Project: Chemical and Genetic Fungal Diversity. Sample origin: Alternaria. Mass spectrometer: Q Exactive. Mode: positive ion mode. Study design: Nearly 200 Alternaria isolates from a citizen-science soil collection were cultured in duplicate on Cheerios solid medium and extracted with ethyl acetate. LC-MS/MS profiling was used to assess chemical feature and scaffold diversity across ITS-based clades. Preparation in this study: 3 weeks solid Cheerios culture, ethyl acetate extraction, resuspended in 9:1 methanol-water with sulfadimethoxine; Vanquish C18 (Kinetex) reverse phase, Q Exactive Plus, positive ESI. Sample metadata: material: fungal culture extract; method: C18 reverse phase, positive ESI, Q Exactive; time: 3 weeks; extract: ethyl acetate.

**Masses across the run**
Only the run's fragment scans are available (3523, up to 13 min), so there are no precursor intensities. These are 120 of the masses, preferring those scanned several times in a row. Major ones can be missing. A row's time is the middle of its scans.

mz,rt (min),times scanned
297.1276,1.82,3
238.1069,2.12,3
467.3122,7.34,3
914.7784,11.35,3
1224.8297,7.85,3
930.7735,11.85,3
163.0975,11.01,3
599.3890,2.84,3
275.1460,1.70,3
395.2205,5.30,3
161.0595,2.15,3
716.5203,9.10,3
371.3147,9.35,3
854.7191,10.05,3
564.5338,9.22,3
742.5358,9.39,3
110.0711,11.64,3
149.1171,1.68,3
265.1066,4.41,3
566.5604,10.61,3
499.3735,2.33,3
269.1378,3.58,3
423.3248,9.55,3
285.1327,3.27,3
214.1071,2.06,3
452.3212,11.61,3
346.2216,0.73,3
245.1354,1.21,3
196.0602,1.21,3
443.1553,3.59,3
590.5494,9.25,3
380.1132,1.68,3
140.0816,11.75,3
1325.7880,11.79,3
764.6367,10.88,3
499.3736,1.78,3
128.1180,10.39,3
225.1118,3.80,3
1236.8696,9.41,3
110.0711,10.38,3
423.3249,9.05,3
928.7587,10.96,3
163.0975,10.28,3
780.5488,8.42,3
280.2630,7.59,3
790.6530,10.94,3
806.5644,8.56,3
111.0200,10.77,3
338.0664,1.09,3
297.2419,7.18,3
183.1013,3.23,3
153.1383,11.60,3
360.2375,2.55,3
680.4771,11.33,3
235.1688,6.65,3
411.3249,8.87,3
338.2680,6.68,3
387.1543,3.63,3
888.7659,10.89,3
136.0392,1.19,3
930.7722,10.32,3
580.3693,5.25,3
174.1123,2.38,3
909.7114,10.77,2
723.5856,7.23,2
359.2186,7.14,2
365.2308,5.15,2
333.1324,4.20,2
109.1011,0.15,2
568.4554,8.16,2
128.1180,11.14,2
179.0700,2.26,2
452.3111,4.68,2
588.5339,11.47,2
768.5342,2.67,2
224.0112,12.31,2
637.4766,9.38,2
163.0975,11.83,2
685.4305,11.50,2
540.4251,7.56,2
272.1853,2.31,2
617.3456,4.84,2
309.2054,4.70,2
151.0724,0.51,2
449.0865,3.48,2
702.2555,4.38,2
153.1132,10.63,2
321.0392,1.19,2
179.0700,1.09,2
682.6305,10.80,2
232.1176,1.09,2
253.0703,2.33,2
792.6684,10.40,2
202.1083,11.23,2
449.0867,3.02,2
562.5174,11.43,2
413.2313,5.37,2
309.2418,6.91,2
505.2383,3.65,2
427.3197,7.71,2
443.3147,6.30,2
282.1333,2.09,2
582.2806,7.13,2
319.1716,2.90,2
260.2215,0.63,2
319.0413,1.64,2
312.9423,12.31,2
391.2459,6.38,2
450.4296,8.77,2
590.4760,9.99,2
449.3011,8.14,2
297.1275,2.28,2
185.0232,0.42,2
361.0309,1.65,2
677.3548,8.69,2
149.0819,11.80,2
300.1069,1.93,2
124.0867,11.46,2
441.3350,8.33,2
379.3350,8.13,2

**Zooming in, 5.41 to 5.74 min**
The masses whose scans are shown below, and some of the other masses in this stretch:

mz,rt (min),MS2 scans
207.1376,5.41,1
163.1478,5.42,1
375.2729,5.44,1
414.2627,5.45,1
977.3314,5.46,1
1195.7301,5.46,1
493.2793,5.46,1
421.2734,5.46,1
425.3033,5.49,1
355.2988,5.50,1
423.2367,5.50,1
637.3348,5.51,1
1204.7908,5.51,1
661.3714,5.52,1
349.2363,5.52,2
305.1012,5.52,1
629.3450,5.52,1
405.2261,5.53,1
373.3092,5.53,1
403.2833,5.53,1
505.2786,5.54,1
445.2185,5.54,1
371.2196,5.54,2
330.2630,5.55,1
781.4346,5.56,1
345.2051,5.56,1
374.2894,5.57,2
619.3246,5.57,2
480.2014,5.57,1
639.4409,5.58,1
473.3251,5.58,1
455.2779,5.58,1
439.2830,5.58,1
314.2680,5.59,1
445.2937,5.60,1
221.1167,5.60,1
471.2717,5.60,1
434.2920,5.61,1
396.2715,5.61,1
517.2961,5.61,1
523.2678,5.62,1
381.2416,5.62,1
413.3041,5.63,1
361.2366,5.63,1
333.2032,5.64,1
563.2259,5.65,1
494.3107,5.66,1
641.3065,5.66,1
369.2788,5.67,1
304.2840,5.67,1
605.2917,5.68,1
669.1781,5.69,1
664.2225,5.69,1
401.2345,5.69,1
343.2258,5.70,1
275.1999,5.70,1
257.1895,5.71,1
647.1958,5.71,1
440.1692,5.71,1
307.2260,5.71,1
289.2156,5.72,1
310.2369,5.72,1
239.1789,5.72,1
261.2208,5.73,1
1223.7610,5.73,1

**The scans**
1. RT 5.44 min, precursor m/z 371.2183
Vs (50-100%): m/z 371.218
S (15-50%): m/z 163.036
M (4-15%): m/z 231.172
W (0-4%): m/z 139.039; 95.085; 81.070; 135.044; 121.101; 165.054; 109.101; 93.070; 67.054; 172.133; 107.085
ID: Ion C21H32NaO4+, likely [M+Na]+ of C21H32O4; structure open. Estimated probability 0.89.
Peak assignments: m/z 371.218 C21H32NaO4+ (precursor); m/z 231.172 C14H24NaO+; m/z 165.054 C9H9O3+; m/z 163.036 C7H8NaO3+; m/z 139.039 C7H7O3+; m/z 135.044 C8H7O2+; m/z 121.101 C9H13+; m/z 109.101 C8H13+; m/z 107.085 C8H11+; m/z 95.085 C7H11+; m/z 93.070 C7H9+; m/z 81.070 C6H9+; m/z 67.054 C5H7+

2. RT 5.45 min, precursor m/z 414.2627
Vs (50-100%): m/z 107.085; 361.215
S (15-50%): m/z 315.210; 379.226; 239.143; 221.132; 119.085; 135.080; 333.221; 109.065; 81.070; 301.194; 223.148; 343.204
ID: Ion C25H36NO4+, likely [M+NH4]+ of C25H32O4; structure open. Estimated probability 0.82.
Peak assignments: m/z 379.226 C25H31O3+ (H2O + NH3 lost); m/z 361.215 C25H29O2+ (2 H2O + NH3 lost); m/z 343.204 C25H27O+; m/z 333.221 C24H29O+; m/z 315.210 C24H27+; m/z 301.194 C23H25+; m/z 239.143 C17H19O+; m/z 223.148 C17H19+; m/z 221.132 C17H17+; m/z 135.080 C9H11O+; m/z 119.085 C9H11+; m/z 109.065 C7H9O+; m/z 107.085 C8H11+; m/z 81.070 C6H9+

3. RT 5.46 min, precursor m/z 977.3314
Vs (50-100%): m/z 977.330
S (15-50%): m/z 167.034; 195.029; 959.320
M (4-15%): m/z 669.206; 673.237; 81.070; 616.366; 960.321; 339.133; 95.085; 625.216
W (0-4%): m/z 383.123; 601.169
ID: Neutral losses: H2O to 959.320. Small ions: 95.085 C7H11+, 81.070 C6H9+. No confident formula. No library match.

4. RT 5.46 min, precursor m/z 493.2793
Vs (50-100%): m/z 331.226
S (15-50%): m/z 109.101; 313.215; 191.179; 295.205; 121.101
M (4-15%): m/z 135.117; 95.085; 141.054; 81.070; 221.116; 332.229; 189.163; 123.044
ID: Ion C27H41O8+, likely [M+H]+ of C27H40O8; structure open. Estimated probability 0.79.
Peak assignments: m/z 331.226 C21H31O3+; m/z 313.215 C21H29O2+; m/z 295.205 C21H27O+; m/z 221.116 C13H17O3+; m/z 191.179 C14H23+; m/z 189.163 C14H21+; m/z 141.054 C7H9O3+; m/z 135.117 C10H15+; m/z 123.044 C7H7O2+; m/z 121.101 C9H13+; m/z 109.101 C8H13+; m/z 95.085 C7H11+; m/z 81.070 C6H9+

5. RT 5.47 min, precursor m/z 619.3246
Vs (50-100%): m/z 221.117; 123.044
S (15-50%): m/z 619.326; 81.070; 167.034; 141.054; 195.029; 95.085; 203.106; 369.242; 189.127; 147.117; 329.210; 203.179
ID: Ion C37H47O8+, likely [M+H]+ of C37H46O8; structure open. Another ion of the same compound would help confirm this. Estimated probability 0.71.
Peak assignments: m/z 619.326 C37H47O8+ (precursor); m/z 369.242 C24H33O3+; m/z 329.210 C21H29O3+; m/z 221.117 C13H17O3+; m/z 203.179 C15H23+; m/z 203.106 C13H15O2+; m/z 195.029 C9H7O5+; m/z 189.127 C13H17O+; m/z 167.034 C8H7O4+; m/z 147.117 C11H15+; m/z 141.054 C7H9O3+; m/z 123.044 C7H7O2+; m/z 95.085 C7H11+; m/z 81.070 C6H9+

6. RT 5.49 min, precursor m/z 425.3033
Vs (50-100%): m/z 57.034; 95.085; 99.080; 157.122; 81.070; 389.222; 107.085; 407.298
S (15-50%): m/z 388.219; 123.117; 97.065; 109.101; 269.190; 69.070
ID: Small ions: 157.122 C9H17O2+, 123.117 C9H15+, 109.101 C8H13+, 107.085 C8H11+, 99.080 C6H11O+, 97.065 C6H9O+, 95.085 C7H11+, 81.070 C6H9+, 69.070 C5H9+, 57.034 C3H5O+. Candidate ion formulas, none certain: C28H41O3+, score 0.32. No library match.

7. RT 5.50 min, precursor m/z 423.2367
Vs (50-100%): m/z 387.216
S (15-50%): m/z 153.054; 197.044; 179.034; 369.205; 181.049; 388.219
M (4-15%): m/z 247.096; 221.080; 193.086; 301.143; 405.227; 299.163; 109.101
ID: Ion C23H35O7+, likely [M+H]+ of C23H34O7; structure open. Estimated probability 0.91.
Peak assignments: m/z 405.227 C23H33O6+ (H2O lost); m/z 387.216 C23H31O5+ (2 H2O lost); m/z 369.205 C23H29O4+ (3 H2O lost); m/z 247.096 C14H15O4+; m/z 221.080 C12H13O4+; m/z 197.044 C9H9O5+; m/z 193.086 C11H13O3+; m/z 181.049 C9H9O4+; m/z 179.034 C9H7O4+; m/z 153.054 C8H9O3+; m/z 109.101 C8H13+

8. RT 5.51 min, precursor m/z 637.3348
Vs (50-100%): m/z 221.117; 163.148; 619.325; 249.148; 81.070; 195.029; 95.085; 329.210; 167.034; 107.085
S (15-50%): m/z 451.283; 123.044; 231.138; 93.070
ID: Neutral losses: H2O to 619.325. Candidate ion formulas, none certain: C37H49O9+, score 0.62; C30H54O12P+, score 0.27. If right, neutral C37H48O9, [M+H]+. Under C37H49O9+: fragment formulas: 619.325 C37H47O8+, 451.283 C29H39O4+, 329.210 C21H29O3+, 249.148 C15H21O3+, 231.138 C15H19O2+, 221.117 C13H17O3+, 195.029 C9H7O5+, 167.034 C8H7O4+, 163.148 C12H19+, 123.044 C7H7O2+, 107.085 C8H11+, 95.085 C7H11+, 93.070 C7H9+, 81.070 C6H9+. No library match.

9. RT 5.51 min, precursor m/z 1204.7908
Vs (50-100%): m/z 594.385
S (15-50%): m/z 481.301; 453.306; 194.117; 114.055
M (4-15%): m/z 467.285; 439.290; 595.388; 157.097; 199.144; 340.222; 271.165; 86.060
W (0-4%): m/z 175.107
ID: Ion C60H106N11O14+, likely [2M+NH4]+ of C30H51N5O7; structure open. Another ion of the same compound would help confirm this. Estimated probability 0.74.
Peak assignments: m/z 340.222 C17H30N3O4+; m/z 271.165 C13H23N2O4+; m/z 199.144 C10H19N2O2+; m/z 194.117 C11H16NO2+; m/z 157.097 C7H13N2O2+; m/z 114.055 C5H8NO2+; m/z 86.060 C4H8NO+

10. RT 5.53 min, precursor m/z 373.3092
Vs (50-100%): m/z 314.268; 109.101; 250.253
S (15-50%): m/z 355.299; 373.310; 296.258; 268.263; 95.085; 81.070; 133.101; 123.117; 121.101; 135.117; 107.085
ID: Composition C25H41O2+; not identified further. Estimated probability 1.00.
Peak assignments: m/z 373.310 C25H41O2+ (precursor); m/z 355.299 C25H39O+ (H2O lost); m/z 135.117 C10H15+; m/z 133.101 C10H13+; m/z 123.117 C9H15+; m/z 121.101 C9H13+; m/z 109.101 C8H13+; m/z 107.085 C8H11+; m/z 95.085 C7H11+; m/z 81.070 C6H9+

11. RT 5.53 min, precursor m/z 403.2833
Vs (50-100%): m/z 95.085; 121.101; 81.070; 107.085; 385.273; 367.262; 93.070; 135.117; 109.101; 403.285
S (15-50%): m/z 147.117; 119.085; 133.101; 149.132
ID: Tentatively terpestacin, CC1=CCC2(C)C(=O)C(O)=C(C(C)CO)C2CC=C(C)C(O)CCC(C)=CCC1 (C25H38O4, [M+H]+). Estimated probability 0.51.
Peak assignments: m/z 403.285 C25H39O4+ (precursor); m/z 385.273 C25H37O3+ (H2O lost); m/z 367.262 C25H35O2+ (2 H2O lost); m/z 149.132 C11H17+; m/z 147.117 C11H15+; m/z 135.117 C10H15+; m/z 133.101 C10H13+; m/z 121.101 C9H13+; m/z 119.085 C9H11+; m/z 109.101 C8H13+; m/z 107.085 C8H11+; m/z 95.085 C7H11+; m/z 93.070 C7H9+; m/z 81.070 C6H9+
Ranked candidates for C25H38O4 [M+H]+: terpestacin, CC1=CCC2(C)C(=O)C(O)=C(C(C)CO)C2CC=C(C)C(O)CCC(C)=CCC1, p=51%; other, p=49%

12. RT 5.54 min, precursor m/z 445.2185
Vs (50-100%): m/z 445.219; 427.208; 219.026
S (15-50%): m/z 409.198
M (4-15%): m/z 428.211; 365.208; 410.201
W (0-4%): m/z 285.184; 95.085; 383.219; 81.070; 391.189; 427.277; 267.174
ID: Elutes with scan 7, and the two masses fit one molecule, C23H34O7, as [M+H]+ there and [M+Na]+ here. The ion is then C23H34NaO7+.
Peak assignments: m/z 445.219 C23H34NaO7+ (precursor); m/z 427.208 C23H32NaO6+ (H2O lost); m/z 383.219 C22H32NaO4+ (CH2O3 lost); m/z 365.208 C22H30NaO3+ (CH4O4 lost); m/z 285.184 C19H25O2+; m/z 267.174 C19H23O+; m/z 219.026 C9H8NaO5+; m/z 95.085 C7H11+; m/z 81.070 C6H9+

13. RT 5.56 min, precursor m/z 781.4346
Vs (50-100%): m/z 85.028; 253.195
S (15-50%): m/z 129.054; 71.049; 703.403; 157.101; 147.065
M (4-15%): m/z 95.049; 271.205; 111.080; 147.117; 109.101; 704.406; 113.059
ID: Ion C41H65O14+, likely [M+H]+ of C41H64O14; structure open. Estimated probability 0.78. Likely class: Steroids and steroid derivatives.
Peak assignments: m/z 703.403 C39H59O11+ (C2H6O3 lost); m/z 271.205 C19H27O+; m/z 253.195 C19H25+; m/z 157.101 C12H13+; m/z 147.117 C11H15+; m/z 147.065 C6H11O4+; m/z 129.054 C6H9O3+; m/z 113.059 C6H9O2+; m/z 111.080 C7H11O+; m/z 109.101 C8H13+; m/z 95.049 C6H7O+; m/z 85.028 C4H5O2+; m/z 71.049 C4H7O+

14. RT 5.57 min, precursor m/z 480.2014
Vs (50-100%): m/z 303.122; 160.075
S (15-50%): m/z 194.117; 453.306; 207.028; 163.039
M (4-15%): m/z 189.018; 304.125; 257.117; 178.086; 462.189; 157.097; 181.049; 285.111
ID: Formula C27H29NO7 ([M+H]+), rings plus double bonds: 14. No structure assigned.
Peak assignments: m/z 462.189 C27H28NO6+ (H2O lost); m/z 303.122 C17H19O5+; m/z 285.111 C17H17O4+; m/z 257.117 C16H17O3+; m/z 207.028 C10H7O5+; m/z 194.117 C11H16NO2+; m/z 181.049 C9H9O4+; m/z 178.086 C10H12NO2+; m/z 163.039 C9H7O3+; m/z 160.075 C10H10NO+

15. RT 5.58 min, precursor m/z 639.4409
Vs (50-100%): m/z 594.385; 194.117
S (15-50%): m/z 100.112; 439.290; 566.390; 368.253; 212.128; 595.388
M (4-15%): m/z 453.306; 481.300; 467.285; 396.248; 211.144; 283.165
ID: Ion formula probably C32H59N6O7+. Estimated probability 0.63.
Peak assignments: m/z 594.385 C30H52N5O7+ (C2H7N lost); m/z 566.390 C29H52N5O6+ (C3H7NO lost); m/z 481.300 C24H41N4O6+; m/z 467.285 C23H39N4O6+; m/z 453.306 C23H41N4O5+; m/z 439.290 C22H39N4O5+; m/z 396.248 C20H34N3O5+; m/z 368.253 C19H34N3O4+; m/z 283.165 C14H23N2O4+; m/z 212.128 C11H18NO3+; m/z 211.144 C11H19N2O2+; m/z 194.117 C11H16NO2+; m/z 100.112 C6H14N+

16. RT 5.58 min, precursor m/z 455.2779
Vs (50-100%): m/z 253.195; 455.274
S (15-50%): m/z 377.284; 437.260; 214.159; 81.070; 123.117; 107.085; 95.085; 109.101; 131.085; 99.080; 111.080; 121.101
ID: Candidate ion formulas, none certain: C28H39O5+, score 0.83. Under C28H39O5+: fragment formulas: 377.284 C27H37O+, 253.195 C19H25+, 131.085 C10H11+, 123.117 C9H15+, 121.101 C9H13+, 111.080 C7H11O+, 109.101 C8H13+, 107.085 C8H11+, 99.080 C6H11O+, 95.085 C7H11+, 81.070 C6H9+. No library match.

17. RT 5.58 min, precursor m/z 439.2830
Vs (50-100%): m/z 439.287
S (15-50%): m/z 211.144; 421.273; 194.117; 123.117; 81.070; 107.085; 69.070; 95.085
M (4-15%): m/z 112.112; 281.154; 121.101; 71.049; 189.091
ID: Neutral losses: H2O to 421.273. Small ions: 123.117 C9H15+, 121.101 C9H13+, 112.112 C7H14N+, 107.085 C8H11+, 95.085 C7H11+, 81.070 C6H9+, 71.049 C4H7O+, 69.070 C5H9+. Candidate ion formulas, none certain: C23H40ClN4O2+, score 0.08. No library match.

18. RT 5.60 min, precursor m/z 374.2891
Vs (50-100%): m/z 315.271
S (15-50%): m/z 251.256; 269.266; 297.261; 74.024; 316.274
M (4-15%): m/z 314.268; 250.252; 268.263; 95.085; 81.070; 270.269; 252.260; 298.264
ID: Composition C20H40NO5+; not identified further. A better scan would help confirm this.

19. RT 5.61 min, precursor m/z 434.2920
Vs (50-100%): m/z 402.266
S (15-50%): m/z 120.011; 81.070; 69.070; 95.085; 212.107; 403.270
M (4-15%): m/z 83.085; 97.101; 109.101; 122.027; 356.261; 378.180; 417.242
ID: Ion C22H44NO5S+, likely [M+H]+ of C22H43NO5S; structure open. Estimated probability 0.97.
Peak assignments: m/z 402.266 C21H40NO4S+ (CH4O lost); m/z 356.261 C20H38NO2S+ (C2H6O3 lost); m/z 122.027 C3H8NO2S+; m/z 120.011 C3H6NO2S+; m/z 109.101 C8H13+; m/z 97.101 C7H13+; m/z 95.085 C7H11+; m/z 83.085 C6H11+; m/z 81.070 C6H9+; m/z 69.070 C5H9+

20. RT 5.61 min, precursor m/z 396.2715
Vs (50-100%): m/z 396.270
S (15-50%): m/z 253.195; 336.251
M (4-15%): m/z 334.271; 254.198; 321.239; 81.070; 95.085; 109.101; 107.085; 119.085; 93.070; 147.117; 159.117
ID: Ion C20H39NNaO5+, likely [M+Na]+ of C20H39NO5; structure open. Estimated probability 0.92.
Peak assignments: m/z 396.270 C20H39NNaO5+ (precursor); m/z 336.251 C18H35NNaO3+ (C2H4O2 lost); m/z 334.271 C19H37NNaO2+ (CH2O3 lost); m/z 321.239 C18H34NaO3+ (C2H5NO2 lost); m/z 253.195 C19H25+; m/z 159.117 C12H15+; m/z 147.117 C11H15+; m/z 119.085 C9H11+; m/z 109.101 C8H13+; m/z 107.085 C8H11+; m/z 95.085 C7H11+; m/z 93.070 C7H9+; m/z 81.070 C6H9+
Ranked candidates for C20H39NO5 [M+Na]+: sphingofungin B1, CCCCCCC(O)CCCCCCC=CC(O)CC(O)C(N)C(=O)O, p=18%; CC1NC(CC(CCCO)CCCCCCC(O)CC(=O)O)CCC1O (in silico), p=3%; other, p=79%

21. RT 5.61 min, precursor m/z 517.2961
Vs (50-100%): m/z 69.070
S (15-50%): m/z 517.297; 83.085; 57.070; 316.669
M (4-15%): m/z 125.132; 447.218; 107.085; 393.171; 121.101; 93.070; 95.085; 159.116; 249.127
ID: Small ions: 159.116 C12H15+, 125.132 C9H17+, 121.101 C9H13+, 107.085 C8H11+, 95.085 C7H11+, 93.070 C7H9+, 83.085 C6H11+, 69.070 C5H9+, 57.070 C4H9+. Candidate ion formulas, none certain: C30H45O5S+, score 0.50. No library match.

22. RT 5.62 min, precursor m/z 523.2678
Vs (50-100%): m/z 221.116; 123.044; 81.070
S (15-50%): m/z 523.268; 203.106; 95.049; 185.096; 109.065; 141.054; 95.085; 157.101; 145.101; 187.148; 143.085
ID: Ion formula probably C31H39O7+. Estimated probability 0.76.
Peak assignments: m/z 523.268 C31H39O7+ (precursor); m/z 221.116 C13H17O3+; m/z 203.106 C13H15O2+; m/z 187.148 C14H19+; m/z 185.096 C13H13O+; m/z 157.101 C12H13+; m/z 145.101 C11H13+; m/z 143.085 C11H11+; m/z 141.054 C7H9O3+; m/z 123.044 C7H7O2+; m/z 109.065 C7H9O+; m/z 95.085 C7H11+; m/z 95.049 C6H7O+; m/z 81.070 C6H9+

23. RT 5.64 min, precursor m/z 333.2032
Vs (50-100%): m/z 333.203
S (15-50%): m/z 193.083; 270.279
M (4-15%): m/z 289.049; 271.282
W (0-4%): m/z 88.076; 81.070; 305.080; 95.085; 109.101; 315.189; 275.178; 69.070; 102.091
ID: Composition C18H30NaO4+; not identified further. Another ion of the same compound would help confirm this.

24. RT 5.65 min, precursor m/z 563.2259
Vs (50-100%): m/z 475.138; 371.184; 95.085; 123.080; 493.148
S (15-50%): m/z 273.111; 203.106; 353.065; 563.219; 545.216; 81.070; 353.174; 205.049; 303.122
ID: Ion formula probably C32H35O9+. Estimated probability 0.76.
Peak assignments: m/z 545.216 C32H33O8+ (H2O lost); m/z 493.148 C27H25O9+ (C5H10 lost); m/z 475.138 C27H23O8+ (C5H12O lost); m/z 371.184 C22H27O5+; m/z 353.174 C22H25O4+; m/z 353.065 C19H13O7+; m/z 303.122 C17H19O5+; m/z 273.111 C16H17O4+; m/z 205.049 C11H9O4+; m/z 203.106 C13H15O2+; m/z 123.080 C8H11O+; m/z 95.085 C7H11+; m/z 81.070 C6H9+

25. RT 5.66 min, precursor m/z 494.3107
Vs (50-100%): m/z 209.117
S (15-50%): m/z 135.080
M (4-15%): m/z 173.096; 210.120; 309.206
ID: [M+NH4]+ of C27H40O7, probably CCCCOCCOCC(O)COc1ccc(C(C)(C)c2ccc(OCC(O)CO)cc2)cc1. Estimated probability 0.78. Likely class: Benzene and substituted derivatives.
Peak assignments: m/z 309.206 C18H29O4+; m/z 209.117 C12H17O3+ (*C(C)(C)c1ccc(OCC(O)CO)cc1); m/z 173.096 C12H13O+; m/z 135.080 C9H11O+
Ranked candidates for C27H40O7 [M+NH4]+: CCCCOCCOCC(O)COc1ccc(C(C)(C)c2ccc(OCC(O)CO)cc2)cc1, p=78%; other, p=22%

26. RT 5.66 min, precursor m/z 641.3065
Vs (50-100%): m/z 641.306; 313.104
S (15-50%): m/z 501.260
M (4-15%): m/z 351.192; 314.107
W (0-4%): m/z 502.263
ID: Ion C37H46NaO8+, likely [M+Na]+ of C37H46O8; structure open. Estimated probability 0.83.
Peak assignments: m/z 641.306 C37H46NaO8+ (precursor); m/z 501.260 C30H38NaO5+; m/z 351.192 C21H28NaO3+; m/z 313.104 C16H18NaO5+

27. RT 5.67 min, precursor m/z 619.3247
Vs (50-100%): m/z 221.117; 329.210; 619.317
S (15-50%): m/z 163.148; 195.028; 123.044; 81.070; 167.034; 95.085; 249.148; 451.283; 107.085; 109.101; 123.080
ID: Candidate ion formulas, none certain: C37H47O8+, score 0.66. If right, neutral C37H46O8, [M+H]+. Under C37H47O8+: fragment formulas: 451.283 C29H39O4+, 329.210 C21H29O3+, 249.148 C15H21O3+, 221.117 C13H17O3+, 195.028 C9H7O5+, 167.034 C8H7O4+, 163.148 C12H19+, 123.080 C8H11O+, 123.044 C7H7O2+, 109.101 C8H13+, 107.085 C8H11+, 95.085 C7H11+, 81.070 C6H9+. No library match.

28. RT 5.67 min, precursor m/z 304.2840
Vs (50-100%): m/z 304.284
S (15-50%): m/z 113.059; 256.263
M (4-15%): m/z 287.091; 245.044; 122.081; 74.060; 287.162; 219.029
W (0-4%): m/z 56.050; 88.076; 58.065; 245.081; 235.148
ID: Tentatively N,N-bis(2-hydroxyethyl)tridecan-1-amine oxide, CCCCCCCCCCCCC[N+]([O-])(CCO)CCO or a related isomer (C17H37NO3, [M+H]+). Estimated probability 0.55. Likely class: Organonitrogen compounds.
Peak assignments: m/z 304.284 C17H38NO3+ (precursor); m/z 256.263 C16H34NO+ (CH4O2 lost); m/z 122.081 C4H12NO3+; m/z 113.059 C6H9O2+; m/z 88.076 C4H10NO+; m/z 74.060 C3H8NO+; m/z 58.065 C3H8N+; m/z 56.050 C3H6N+

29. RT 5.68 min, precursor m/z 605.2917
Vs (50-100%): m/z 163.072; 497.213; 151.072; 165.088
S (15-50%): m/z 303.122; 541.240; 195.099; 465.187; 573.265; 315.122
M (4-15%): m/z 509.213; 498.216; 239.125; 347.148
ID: Neutral losses: CH4O to 573.265. No confident formula. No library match.

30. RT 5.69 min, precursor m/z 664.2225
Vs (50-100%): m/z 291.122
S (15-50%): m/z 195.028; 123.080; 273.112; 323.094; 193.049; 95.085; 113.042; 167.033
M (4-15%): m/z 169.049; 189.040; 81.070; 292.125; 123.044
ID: Small ions: 169.049 C8H9O4+, 123.080 C8H11O+, 123.044 C7H7O2+, 95.085 C7H11+, 81.070 C6H9+. No confident formula. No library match.

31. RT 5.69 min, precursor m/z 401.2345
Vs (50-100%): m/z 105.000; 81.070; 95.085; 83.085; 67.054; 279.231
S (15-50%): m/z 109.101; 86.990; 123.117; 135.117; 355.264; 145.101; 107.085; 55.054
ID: Candidate ion formulas, none certain: C21H37O5S+, score 0.78. If right, neutral C21H36O5S, [M+H]+. Under C21H37O5S+: assigned product ions: 279.231 C18H31O2+, 145.101 C11H13+, 135.117 C10H15+, 123.117 C9H15+, 109.101 C8H13+, 107.085 C8H11+, 105.000 C3H5O2S+, 95.085 C7H11+, 86.990 C3H3OS+, 83.085 C6H11+, 81.070 C6H9+, 67.054 C5H7+, 55.054 C4H7+. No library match.

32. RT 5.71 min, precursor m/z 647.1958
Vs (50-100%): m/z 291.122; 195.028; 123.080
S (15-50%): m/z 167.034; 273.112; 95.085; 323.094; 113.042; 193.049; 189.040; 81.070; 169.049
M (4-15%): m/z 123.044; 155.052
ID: Small ions: 169.049 C8H9O4+, 123.080 C8H11O+, 123.044 C7H7O2+, 95.085 C7H11+, 81.070 C6H9+. No confident formula. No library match.

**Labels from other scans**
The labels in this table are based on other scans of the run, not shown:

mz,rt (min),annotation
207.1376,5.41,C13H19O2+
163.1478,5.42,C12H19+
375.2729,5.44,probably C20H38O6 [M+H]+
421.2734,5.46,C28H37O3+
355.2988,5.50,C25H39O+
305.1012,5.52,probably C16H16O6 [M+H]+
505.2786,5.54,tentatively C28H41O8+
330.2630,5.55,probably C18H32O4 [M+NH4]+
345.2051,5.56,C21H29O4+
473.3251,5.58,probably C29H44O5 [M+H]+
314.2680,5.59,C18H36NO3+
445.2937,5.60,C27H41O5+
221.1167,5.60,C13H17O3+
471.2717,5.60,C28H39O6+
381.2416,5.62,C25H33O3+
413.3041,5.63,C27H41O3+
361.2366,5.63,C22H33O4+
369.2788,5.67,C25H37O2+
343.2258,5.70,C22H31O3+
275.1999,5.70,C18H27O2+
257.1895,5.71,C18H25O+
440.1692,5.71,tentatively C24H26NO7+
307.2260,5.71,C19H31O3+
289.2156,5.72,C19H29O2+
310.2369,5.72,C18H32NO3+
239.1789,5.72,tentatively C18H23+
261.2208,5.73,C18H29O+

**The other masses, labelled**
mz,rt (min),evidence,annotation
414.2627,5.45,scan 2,probably C25H32O4 [M+NH4]+
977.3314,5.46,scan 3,unassigned
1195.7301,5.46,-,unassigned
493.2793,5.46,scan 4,probably C27H40O8 [M+H]+
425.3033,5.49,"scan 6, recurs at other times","unassigned (perhaps background, or a peak's tail)"
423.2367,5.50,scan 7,probably C23H34O7 [M+H]+
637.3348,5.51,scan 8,unassigned
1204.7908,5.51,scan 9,probably C30H51N5O7 [2M+NH4]+
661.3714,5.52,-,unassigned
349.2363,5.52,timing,probably [M+H]+ of the molecule that gives 371.2196 (C21H32O4)
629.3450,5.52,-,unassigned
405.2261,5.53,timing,probably [M+H-H2O]+ of the molecule that gives 423.2367 (C23H34O7)
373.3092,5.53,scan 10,C25H41O2+
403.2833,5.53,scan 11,"tentatively terpestacin, C25H38O4 [M+H]+"
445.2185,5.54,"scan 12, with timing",probably [M+Na]+ of the molecule that gives 423.2367 (C23H34O7)
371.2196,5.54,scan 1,probably C21H32O4 [M+Na]+
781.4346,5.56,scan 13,probably C41H64O14 [M+H]+
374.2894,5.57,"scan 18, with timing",probably [M+H]+ of the molecule that gives 396.2715 (C20H39NO5)
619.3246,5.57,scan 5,probably C37H46O8 [M+H]+
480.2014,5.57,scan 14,probably C27H29NO7 [M+H]+
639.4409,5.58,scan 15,tentatively C32H59N6O7+
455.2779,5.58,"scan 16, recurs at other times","unassigned (perhaps background, or a peak's tail)"
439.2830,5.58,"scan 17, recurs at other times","unassigned (perhaps background, or a peak's tail)"
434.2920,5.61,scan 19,probably C22H43NO5S [M+H]+
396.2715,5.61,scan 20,probably C20H39NO5 [M+Na]+
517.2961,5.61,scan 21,unassigned
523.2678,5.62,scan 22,tentatively C31H39O7+
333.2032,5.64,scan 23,probably C18H30NaO4+
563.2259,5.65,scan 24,tentatively C32H35O9+
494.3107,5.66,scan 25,"likely CCCCOCCOCC(O)COc1ccc(C(C)(C)c2ccc(OCC(O)CO)cc2)cc1, C27H40O7 [M+NH4]+, usually a lab contaminant"
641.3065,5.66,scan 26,probably C37H46O8 [M+Na]+
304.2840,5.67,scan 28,"tentatively N,N-bis(2-hydroxyethyl)tridecan-1-amine oxide or an isomer, C17H37NO3 [M+H]+, usually a lab contaminant"
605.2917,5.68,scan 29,unassigned
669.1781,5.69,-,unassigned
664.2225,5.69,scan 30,unassigned
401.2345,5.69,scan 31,unassigned
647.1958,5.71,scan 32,unassigned
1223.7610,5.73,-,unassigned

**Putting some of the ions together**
- At 5.50 min, 3 masses probably come from one molecule, C23H34O7: 423.2367 [M+H]+, 445.2185 [M+Na]+ and 405.2261 [M+H-H2O]+.
- At 5.54 min, 2 masses probably come from one molecule, C21H32O4: 371.2196 [M+Na]+ and 349.2363 [M+H]+.
- At 5.61 min, 2 masses probably come from one molecule, C20H39NO5: 396.2715 [M+Na]+ and 374.2894 [M+H]+.